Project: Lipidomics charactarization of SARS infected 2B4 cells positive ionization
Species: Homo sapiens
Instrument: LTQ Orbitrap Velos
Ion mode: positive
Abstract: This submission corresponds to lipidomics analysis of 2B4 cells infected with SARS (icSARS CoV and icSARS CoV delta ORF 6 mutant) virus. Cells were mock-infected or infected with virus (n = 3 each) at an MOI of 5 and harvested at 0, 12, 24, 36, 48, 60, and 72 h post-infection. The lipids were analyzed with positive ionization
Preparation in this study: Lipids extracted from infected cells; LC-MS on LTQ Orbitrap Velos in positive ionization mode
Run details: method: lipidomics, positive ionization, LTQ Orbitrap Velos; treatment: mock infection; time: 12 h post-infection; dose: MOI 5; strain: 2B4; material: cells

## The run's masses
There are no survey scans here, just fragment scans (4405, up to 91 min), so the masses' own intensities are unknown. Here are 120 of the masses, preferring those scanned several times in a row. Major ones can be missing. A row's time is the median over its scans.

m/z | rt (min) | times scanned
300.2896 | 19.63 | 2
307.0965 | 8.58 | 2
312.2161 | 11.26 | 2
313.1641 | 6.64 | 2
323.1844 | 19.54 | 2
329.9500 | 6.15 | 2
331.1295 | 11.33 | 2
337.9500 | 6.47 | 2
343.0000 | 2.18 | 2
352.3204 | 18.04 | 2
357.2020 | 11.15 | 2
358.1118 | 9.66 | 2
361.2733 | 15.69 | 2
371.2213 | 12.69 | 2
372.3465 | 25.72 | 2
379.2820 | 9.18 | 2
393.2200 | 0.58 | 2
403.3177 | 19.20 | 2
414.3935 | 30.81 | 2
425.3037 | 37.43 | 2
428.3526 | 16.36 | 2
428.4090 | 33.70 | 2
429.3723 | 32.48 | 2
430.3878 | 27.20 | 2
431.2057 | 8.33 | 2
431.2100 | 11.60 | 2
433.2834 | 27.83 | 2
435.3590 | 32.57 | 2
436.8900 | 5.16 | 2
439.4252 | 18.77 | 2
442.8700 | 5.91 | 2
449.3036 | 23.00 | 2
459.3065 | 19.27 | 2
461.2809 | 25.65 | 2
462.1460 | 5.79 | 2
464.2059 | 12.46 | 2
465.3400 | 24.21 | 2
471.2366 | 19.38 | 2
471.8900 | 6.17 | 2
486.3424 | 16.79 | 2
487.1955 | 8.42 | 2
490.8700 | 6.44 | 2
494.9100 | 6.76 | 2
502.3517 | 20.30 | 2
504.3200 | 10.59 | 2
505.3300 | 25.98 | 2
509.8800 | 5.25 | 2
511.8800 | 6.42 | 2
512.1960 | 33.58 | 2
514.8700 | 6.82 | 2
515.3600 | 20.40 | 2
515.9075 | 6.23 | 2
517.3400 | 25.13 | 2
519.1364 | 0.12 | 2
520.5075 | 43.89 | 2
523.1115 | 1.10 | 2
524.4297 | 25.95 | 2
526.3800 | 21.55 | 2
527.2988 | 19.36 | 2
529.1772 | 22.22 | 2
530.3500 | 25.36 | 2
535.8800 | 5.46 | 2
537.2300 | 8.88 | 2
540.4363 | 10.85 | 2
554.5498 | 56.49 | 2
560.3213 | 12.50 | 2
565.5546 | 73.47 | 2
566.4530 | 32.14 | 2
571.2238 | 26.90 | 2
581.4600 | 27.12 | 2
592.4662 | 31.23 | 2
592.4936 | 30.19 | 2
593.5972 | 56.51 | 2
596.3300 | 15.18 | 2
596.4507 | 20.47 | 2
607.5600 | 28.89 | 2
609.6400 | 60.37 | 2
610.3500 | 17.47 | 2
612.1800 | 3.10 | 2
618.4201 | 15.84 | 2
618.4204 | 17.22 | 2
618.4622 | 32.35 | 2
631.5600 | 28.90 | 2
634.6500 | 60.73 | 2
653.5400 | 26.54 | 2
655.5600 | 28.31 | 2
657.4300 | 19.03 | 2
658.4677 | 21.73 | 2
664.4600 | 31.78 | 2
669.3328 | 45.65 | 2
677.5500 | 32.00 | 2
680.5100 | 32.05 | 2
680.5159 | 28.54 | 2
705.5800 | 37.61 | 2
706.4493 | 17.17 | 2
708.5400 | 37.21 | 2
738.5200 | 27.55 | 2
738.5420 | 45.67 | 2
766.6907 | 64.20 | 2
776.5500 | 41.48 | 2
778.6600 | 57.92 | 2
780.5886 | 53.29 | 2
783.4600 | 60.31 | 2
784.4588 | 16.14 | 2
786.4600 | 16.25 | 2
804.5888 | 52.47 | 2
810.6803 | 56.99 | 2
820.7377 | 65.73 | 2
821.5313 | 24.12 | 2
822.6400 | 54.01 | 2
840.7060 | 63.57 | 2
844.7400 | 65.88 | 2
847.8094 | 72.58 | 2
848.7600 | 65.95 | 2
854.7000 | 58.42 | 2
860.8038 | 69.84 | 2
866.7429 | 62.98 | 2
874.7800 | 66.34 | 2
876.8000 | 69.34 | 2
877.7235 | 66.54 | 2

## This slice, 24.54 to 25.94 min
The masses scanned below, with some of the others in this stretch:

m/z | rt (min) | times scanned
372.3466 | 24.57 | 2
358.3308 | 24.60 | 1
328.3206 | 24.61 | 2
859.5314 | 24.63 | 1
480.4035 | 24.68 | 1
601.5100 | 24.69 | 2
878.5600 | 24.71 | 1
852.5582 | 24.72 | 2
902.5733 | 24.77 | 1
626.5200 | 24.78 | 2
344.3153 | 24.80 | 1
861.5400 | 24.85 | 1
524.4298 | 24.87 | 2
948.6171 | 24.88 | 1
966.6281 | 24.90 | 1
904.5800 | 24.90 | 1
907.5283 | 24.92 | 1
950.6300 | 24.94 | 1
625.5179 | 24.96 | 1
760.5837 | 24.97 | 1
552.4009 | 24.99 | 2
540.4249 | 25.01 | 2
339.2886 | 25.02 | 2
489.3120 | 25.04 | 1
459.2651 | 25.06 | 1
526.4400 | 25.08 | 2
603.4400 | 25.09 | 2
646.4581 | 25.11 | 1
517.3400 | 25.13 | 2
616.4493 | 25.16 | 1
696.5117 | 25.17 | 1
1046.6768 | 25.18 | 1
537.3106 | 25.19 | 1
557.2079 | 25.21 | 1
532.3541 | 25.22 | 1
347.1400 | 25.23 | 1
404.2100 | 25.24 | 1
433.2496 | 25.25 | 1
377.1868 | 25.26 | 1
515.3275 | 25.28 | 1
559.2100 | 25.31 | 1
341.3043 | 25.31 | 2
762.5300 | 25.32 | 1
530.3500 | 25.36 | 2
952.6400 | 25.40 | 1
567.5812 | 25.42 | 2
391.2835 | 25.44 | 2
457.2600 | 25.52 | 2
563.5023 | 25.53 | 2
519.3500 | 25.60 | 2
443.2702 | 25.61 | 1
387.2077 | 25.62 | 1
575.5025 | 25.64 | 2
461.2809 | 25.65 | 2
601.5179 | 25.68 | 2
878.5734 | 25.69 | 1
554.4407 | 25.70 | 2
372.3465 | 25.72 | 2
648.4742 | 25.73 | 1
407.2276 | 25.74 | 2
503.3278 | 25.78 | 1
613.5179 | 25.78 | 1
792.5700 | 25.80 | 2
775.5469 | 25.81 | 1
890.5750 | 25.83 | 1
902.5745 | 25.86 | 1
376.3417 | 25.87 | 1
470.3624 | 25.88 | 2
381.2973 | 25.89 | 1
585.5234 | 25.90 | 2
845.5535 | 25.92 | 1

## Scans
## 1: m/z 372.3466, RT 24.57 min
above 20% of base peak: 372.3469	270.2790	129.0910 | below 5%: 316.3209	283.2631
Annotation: Ion formula C22H46NO3+; adduct and structure open. This scan alone may not settle the call.
Peaks: 129.0910 C7H13O2+; 270.2790 C17H36NO+; 283.2631 C18H35O2+ loss of C4H11NO; 372.3469 C22H46NO3+ (precursor)

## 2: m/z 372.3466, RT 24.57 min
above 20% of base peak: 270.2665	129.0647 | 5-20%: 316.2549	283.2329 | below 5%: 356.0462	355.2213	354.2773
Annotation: Best ion formula, uncertain: C22H46NO3+. This scan alone may not settle the call. Much of the strong signal is not assigned to this ion.

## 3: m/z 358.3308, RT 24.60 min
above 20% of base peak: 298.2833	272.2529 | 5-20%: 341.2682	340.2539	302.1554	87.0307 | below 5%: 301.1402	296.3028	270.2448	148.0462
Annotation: Best ion formula, uncertain: C21H44NO3+. Much of the strong signal is not assigned to this ion.

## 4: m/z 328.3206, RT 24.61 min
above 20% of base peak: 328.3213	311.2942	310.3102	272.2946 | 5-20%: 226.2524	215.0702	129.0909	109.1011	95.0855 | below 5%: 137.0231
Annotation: Tentatively NAE 18:0, CCCCCCCCCCCCCCCCCC(=O)NCCO or a related isomer (C20H41NO2, [M+H]+).
Peaks: 95.0855 C7H11+; 109.1011 C8H13+; 129.0909 C7H13O2+; 226.2524 C15H32N+; 272.2946 C17H38NO+ loss of C3H4O; 310.3102 C20H40NO+ loss of H2O; 311.2942 C20H39O2+ loss of NH3; 328.3213 C20H42NO2+ (precursor)

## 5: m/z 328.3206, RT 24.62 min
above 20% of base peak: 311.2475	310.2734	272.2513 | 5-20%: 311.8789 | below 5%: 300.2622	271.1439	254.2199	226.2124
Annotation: Best ion formula, uncertain: C20H42NO2+. Much of the strong signal is not assigned to this ion.

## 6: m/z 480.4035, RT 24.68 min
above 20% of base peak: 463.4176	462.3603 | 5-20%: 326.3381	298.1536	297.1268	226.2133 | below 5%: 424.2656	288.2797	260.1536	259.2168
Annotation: Best ion formula, uncertain: C29H54NO4+. This scan alone may not settle the call. Much of the strong signal is not assigned to this ion.

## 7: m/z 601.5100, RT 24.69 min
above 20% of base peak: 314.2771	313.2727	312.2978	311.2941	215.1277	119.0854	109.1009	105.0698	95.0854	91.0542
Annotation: Fragments with one fitting formula: 119.0854 C9H11+, 109.1009 C8H13+, 105.0698 C8H9+, 95.0854 C7H11+, 91.0542 C7H7+. No confident formula. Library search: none.

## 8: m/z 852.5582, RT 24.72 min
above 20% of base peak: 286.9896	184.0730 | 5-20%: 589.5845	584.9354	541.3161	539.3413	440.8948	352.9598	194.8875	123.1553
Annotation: Best ion formula, uncertain: C43H83NO13P+. Another ion of the same compound would help confirm this.
Peaks: 184.0730 C5H15NO4P+

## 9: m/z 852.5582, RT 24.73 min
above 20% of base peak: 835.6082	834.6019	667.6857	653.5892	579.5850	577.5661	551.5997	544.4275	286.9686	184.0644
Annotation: Best ion formula, uncertain: C43H83NO13P+. Another ion of the same compound would help confirm this.

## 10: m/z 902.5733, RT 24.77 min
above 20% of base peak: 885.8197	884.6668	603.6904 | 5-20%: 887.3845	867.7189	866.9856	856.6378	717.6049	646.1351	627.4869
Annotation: Best ion formula, uncertain: C47H85NO13P+. Much of the strong signal is not assigned to this ion.

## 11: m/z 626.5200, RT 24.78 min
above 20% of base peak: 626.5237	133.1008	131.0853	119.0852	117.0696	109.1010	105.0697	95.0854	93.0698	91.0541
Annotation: Fragments with one fitting formula: 133.1008 C10H13+, 131.0853 C10H11+, 119.0852 C9H11+, 117.0696 C9H9+, 109.1010 C8H13+, 105.0697 C8H9+, 95.0854 C7H11+, 93.0698 C7H9+, 91.0541 C7H7+. No confident formula. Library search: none.

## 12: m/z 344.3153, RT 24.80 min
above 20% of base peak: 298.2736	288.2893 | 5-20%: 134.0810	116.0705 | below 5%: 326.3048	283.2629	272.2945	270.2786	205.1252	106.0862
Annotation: Ion C20H42NO3+, likely [M+H]+ of C20H41NO3; structure open.
Peaks: 106.0862 C4H12NO2+; 116.0705 C5H10NO2+; 134.0810 C5H12NO3+; 270.2786 C17H36NO+ loss of C3H6O2; 283.2629 C18H35O2+ loss of C2H7NO; 288.2893 C17H38NO2+ loss of C3H4O; 298.2736 C18H36NO2+ loss of C2H6O; 326.3048 C20H40NO2+ loss of H2O
Possible structures for C20H41NO3 [M+H]+ (probability): 17% CCCCCCCCCCCCCCCCNC(C(=O)O)C(C)O; 83% other

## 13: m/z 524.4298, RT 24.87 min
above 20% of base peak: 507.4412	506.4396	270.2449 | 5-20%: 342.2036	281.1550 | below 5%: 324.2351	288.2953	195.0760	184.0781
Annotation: Best ion formula, uncertain: C31H58NO5+. This scan alone may not settle the call. Much of the strong signal is not assigned to this ion.

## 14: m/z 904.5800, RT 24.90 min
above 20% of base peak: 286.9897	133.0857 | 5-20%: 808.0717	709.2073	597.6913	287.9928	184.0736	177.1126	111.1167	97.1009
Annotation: Fragments with one fitting formula: 133.0857 C6H13O3+, 111.1167 C8H15+, 97.1009 C7H13+. No confident formula. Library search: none.

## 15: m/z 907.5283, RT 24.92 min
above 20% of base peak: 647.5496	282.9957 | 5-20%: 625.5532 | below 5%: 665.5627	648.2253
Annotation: Tentatively the lipid PI 40:8 (C49H79O13P, [M+H]+). This scan alone may not settle the call.
Peaks: 625.5532 C42H73O3+; 647.5496 C41H76O3P+

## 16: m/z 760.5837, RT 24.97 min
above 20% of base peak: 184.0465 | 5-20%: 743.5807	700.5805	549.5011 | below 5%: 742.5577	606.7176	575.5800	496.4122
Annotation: Best ion formula, uncertain: C42H83NO8P+. This scan alone may not settle the call.

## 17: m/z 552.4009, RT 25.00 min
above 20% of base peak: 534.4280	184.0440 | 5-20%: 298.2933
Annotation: Ion formula C28H59NO7P+; adduct and structure open. This scan alone may not settle the call. Much of the strong signal is not assigned to this ion.

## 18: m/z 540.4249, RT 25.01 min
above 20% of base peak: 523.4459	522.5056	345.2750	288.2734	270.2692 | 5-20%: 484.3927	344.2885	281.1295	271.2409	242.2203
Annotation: Best ion formula, uncertain: C31H58NO6+. Much of the strong signal is not assigned to this ion.

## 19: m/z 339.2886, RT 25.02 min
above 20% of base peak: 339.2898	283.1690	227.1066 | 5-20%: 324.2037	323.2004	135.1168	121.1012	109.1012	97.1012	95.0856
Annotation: Ion formula C21H39O3+; adduct and structure open.

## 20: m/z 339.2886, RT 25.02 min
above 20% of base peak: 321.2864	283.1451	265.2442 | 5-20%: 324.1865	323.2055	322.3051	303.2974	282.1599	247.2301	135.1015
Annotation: Best ion formula, uncertain: C21H39O3+. This scan alone may not settle the call. Much of the strong signal is not assigned to this ion.

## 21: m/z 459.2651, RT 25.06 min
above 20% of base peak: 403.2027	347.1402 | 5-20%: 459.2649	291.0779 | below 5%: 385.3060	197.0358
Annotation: Best ion formula, uncertain: C27H40O4P+.
Peaks: 291.0779 C15H16O4P+; 347.1402 C19H24O4P+; 403.2027 C23H32O4P+ loss of C4H8; 459.2649 C27H40O4P+ (precursor)

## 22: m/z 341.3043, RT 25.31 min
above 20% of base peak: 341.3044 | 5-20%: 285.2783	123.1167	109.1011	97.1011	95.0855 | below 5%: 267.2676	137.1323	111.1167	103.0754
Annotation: Ion formula C21H41O3+; adduct and structure open. Likely class: Glycerolipids.
Peaks: 95.0855 C7H11+; 97.1011 C7H13+; 103.0754 C5H11O2+; 109.1011 C8H13+; 111.1167 C8H15+; 123.1167 C9H15+; 137.1323 C10H17+; 267.2676 C18H35O+ loss of C3H6O2; 285.2783 C18H37O2+ loss of C3H4O; 341.3044 C21H41O3+ (precursor)

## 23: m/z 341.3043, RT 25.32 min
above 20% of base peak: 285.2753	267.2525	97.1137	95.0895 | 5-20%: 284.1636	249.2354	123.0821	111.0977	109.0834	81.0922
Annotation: Ion formula C21H41O3+; adduct and structure open. This scan alone may not settle the call. Much of the strong signal is not assigned to this ion.

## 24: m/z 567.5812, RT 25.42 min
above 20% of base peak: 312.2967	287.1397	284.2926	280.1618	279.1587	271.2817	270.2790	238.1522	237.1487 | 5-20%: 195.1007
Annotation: Best ion formula, uncertain: C36H75N2O2+.

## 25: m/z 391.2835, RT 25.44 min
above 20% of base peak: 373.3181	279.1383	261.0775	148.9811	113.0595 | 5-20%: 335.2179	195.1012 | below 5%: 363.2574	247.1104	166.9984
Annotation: Best ion formula, uncertain: C24H39O4+. Much of the strong signal is not assigned to this ion.

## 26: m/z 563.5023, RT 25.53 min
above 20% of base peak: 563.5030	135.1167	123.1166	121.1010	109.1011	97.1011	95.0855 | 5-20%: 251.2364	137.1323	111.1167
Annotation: Best ion formula, uncertain: C36H67O4+.
Peaks: 95.0855 C7H11+; 97.1011 C7H13+; 109.1011 C8H13+; 111.1167 C8H15+; 121.1010 C9H13+; 123.1166 C9H15+; 135.1167 C10H15+; 137.1323 C10H17+; 251.2364 C17H31O+; 563.5030 C36H67O4+ (precursor)

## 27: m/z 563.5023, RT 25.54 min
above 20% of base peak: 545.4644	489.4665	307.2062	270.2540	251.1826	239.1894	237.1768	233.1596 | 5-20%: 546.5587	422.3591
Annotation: Ion formula C36H67O4+; adduct and structure open. This scan alone may not settle the call. Much of the strong signal is not assigned to this ion.

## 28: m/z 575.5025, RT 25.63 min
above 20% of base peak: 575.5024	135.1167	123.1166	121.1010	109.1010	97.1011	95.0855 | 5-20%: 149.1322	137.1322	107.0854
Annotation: Ion formula C37H67O4+; adduct and structure open. Likely class: Glycerolipids.
Peaks: 95.0855 C7H11+; 97.1011 C7H13+; 107.0854 C8H11+; 109.1010 C8H13+; 121.1010 C9H13+; 123.1166 C9H15+; 135.1167 C10H15+; 137.1322 C10H17+; 149.1322 C11H17+; 575.5024 C37H67O4+ (precursor)

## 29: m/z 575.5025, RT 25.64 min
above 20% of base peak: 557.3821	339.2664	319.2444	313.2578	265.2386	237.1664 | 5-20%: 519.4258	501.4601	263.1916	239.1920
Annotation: Ion formula C37H67O4+; adduct and structure open. This scan alone may not settle the call. Much of the strong signal is not assigned to this ion.

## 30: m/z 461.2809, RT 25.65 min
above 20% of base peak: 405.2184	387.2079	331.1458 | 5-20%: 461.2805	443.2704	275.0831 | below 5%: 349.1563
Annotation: Mass differences fit H2O to 443.2704, C4H8 to 405.2184. Tentative formulas, best first: C27H42O4P+ 0.58. The first would be C27H41O4P as [M+H]+. Assuming C27H42O4P+: fragments: 443.2704 C27H40O3P+, 405.2184 C23H34O4P+, 387.2079 C23H32O3P+, 331.1458 C19H24O3P+, 275.0831 C15H16O3P+. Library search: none.

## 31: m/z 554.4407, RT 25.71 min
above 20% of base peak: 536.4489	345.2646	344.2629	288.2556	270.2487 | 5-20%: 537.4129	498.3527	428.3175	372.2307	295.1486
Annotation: Best ion formula, uncertain: C32H60NO6+. This scan alone may not settle the call. Much of the strong signal is not assigned to this ion.

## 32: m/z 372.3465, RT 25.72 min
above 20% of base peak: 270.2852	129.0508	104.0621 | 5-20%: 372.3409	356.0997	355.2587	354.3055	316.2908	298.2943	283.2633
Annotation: Best ion formula, uncertain: C22H46NO3+. This scan alone may not settle the call. Much of the strong signal is not assigned to this ion.

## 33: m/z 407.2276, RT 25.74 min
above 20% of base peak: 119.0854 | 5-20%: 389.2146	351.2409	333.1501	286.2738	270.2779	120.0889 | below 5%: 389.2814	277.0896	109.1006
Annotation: Best ion formula, uncertain: C20H39O4S2+. This scan alone may not settle the call.
Peaks: 119.0854 C9H11+
Possible structures for C20H38O4S2 [M+H]+ (probability): 23% CCCCC(CC)COC(=O)CSSCC(=O)OCC(CC)CCCC; 4% CCCCC(CCC)OC(=O)CSSCC(=O)OC(CCC)CCCC; 3% CCCCCC(CC)OC(=O)CSSCC(=O)OC(CC)CCCCC; 70% other

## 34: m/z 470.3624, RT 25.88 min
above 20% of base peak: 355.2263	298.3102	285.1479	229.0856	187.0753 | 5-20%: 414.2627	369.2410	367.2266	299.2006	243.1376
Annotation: Ion formula C30H48NO3+; adduct and structure open. This scan alone may not settle the call.
Peaks: 187.0753 C12H11O2+; 229.0856 C14H13O3+; 243.1376 C16H19O2+; 285.1479 C18H21O3+; 298.3102 C19H40NO+; 299.2006 C20H27O2+; 355.2263 C23H31O3+; 369.2410 C24H33O3+

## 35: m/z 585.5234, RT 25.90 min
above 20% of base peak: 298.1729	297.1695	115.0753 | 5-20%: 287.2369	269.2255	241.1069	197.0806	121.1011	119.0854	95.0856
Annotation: Best ion formula, uncertain: C39H69O3+. Another ion of the same compound would help confirm this.

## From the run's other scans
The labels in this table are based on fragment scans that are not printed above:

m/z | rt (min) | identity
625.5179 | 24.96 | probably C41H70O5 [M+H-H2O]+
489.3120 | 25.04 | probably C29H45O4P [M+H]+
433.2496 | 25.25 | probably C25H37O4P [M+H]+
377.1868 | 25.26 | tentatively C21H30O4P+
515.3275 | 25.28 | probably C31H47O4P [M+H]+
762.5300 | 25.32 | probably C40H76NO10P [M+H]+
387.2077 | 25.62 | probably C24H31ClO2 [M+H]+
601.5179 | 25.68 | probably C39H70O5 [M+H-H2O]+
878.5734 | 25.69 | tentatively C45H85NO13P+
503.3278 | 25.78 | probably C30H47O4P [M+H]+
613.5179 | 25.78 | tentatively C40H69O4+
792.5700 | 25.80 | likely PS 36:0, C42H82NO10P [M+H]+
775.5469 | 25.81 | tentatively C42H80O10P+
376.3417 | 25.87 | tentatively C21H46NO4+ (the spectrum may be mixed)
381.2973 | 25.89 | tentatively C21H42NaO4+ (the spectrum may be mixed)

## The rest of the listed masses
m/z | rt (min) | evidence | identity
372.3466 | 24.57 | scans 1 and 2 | probably C22H46NO3+
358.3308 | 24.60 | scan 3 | tentatively C21H44NO3+ (the spectrum may be mixed)
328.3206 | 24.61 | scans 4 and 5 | tentatively NAE 18:0 or an isomer, C20H41NO2 [M+H]+
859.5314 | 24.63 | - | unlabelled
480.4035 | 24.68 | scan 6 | tentatively C29H54NO4+ (the spectrum may be mixed)
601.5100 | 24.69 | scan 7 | unlabelled
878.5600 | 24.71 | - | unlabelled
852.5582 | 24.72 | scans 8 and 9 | tentatively C43H83NO13P+
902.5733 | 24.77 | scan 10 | tentatively C47H85NO13P+ (the spectrum may be mixed)
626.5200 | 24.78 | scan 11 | unlabelled
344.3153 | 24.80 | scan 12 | probably C20H41NO3 [M+H]+
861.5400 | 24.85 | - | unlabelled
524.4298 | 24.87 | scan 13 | tentatively C31H58NO5+ (the spectrum may be mixed)
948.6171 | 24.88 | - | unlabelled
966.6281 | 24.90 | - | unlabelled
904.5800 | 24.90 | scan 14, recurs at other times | unlabelled (perhaps background, or a peak's tail)
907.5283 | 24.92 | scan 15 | tentatively PI 40:8, C49H79O13P [M+H]+
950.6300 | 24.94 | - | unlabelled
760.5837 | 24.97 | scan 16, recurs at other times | tentatively C42H83NO8P+ (perhaps background, or a peak's tail)
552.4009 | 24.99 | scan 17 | probably C28H59NO7P+ (the spectrum may be mixed)
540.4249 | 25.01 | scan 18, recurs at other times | tentatively C31H58NO6+ (the spectrum may be mixed) (perhaps background, or a peak's tail)
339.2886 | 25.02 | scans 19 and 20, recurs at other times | probably C21H39O3+ (perhaps background, or a peak's tail)
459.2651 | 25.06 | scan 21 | tentatively C27H40O4P+
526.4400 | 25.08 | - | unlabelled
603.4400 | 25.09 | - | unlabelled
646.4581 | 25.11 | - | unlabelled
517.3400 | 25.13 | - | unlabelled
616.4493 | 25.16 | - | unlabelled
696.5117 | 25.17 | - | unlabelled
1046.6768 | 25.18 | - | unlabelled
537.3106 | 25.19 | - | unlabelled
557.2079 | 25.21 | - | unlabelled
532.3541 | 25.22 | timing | probably [M+NH4]+ of the molecule that gives 515.3275 (C31H47O4P)
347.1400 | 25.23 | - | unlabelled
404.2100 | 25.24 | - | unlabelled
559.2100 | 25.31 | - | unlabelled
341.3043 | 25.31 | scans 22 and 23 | C21H41O3+
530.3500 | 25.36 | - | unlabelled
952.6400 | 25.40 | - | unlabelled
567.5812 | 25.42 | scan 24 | tentatively C36H75N2O2+
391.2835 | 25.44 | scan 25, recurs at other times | tentatively C24H39O4+ (the spectrum may be mixed) (perhaps background, or a peak's tail)
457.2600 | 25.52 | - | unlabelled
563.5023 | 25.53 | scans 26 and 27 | tentatively C36H67O4+
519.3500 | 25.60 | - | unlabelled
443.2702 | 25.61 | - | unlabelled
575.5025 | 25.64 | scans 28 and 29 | C37H67O4+
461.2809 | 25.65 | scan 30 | unlabelled
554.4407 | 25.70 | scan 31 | tentatively C32H60NO6+ (the spectrum may be mixed)
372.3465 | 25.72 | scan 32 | tentatively C22H46NO3+ (the spectrum may be mixed)
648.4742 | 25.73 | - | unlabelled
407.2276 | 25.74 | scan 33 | tentatively C20H39O4S2+
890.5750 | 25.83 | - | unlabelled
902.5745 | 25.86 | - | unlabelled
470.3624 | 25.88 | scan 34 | probably C30H48NO3+
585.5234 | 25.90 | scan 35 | tentatively C39H69O3+
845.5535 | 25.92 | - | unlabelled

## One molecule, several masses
- At 25.28 min, 2 masses probably come from one molecule, C31H47O4P: 515.3275 [M+H]+ and 532.3541 [M+NH4]+.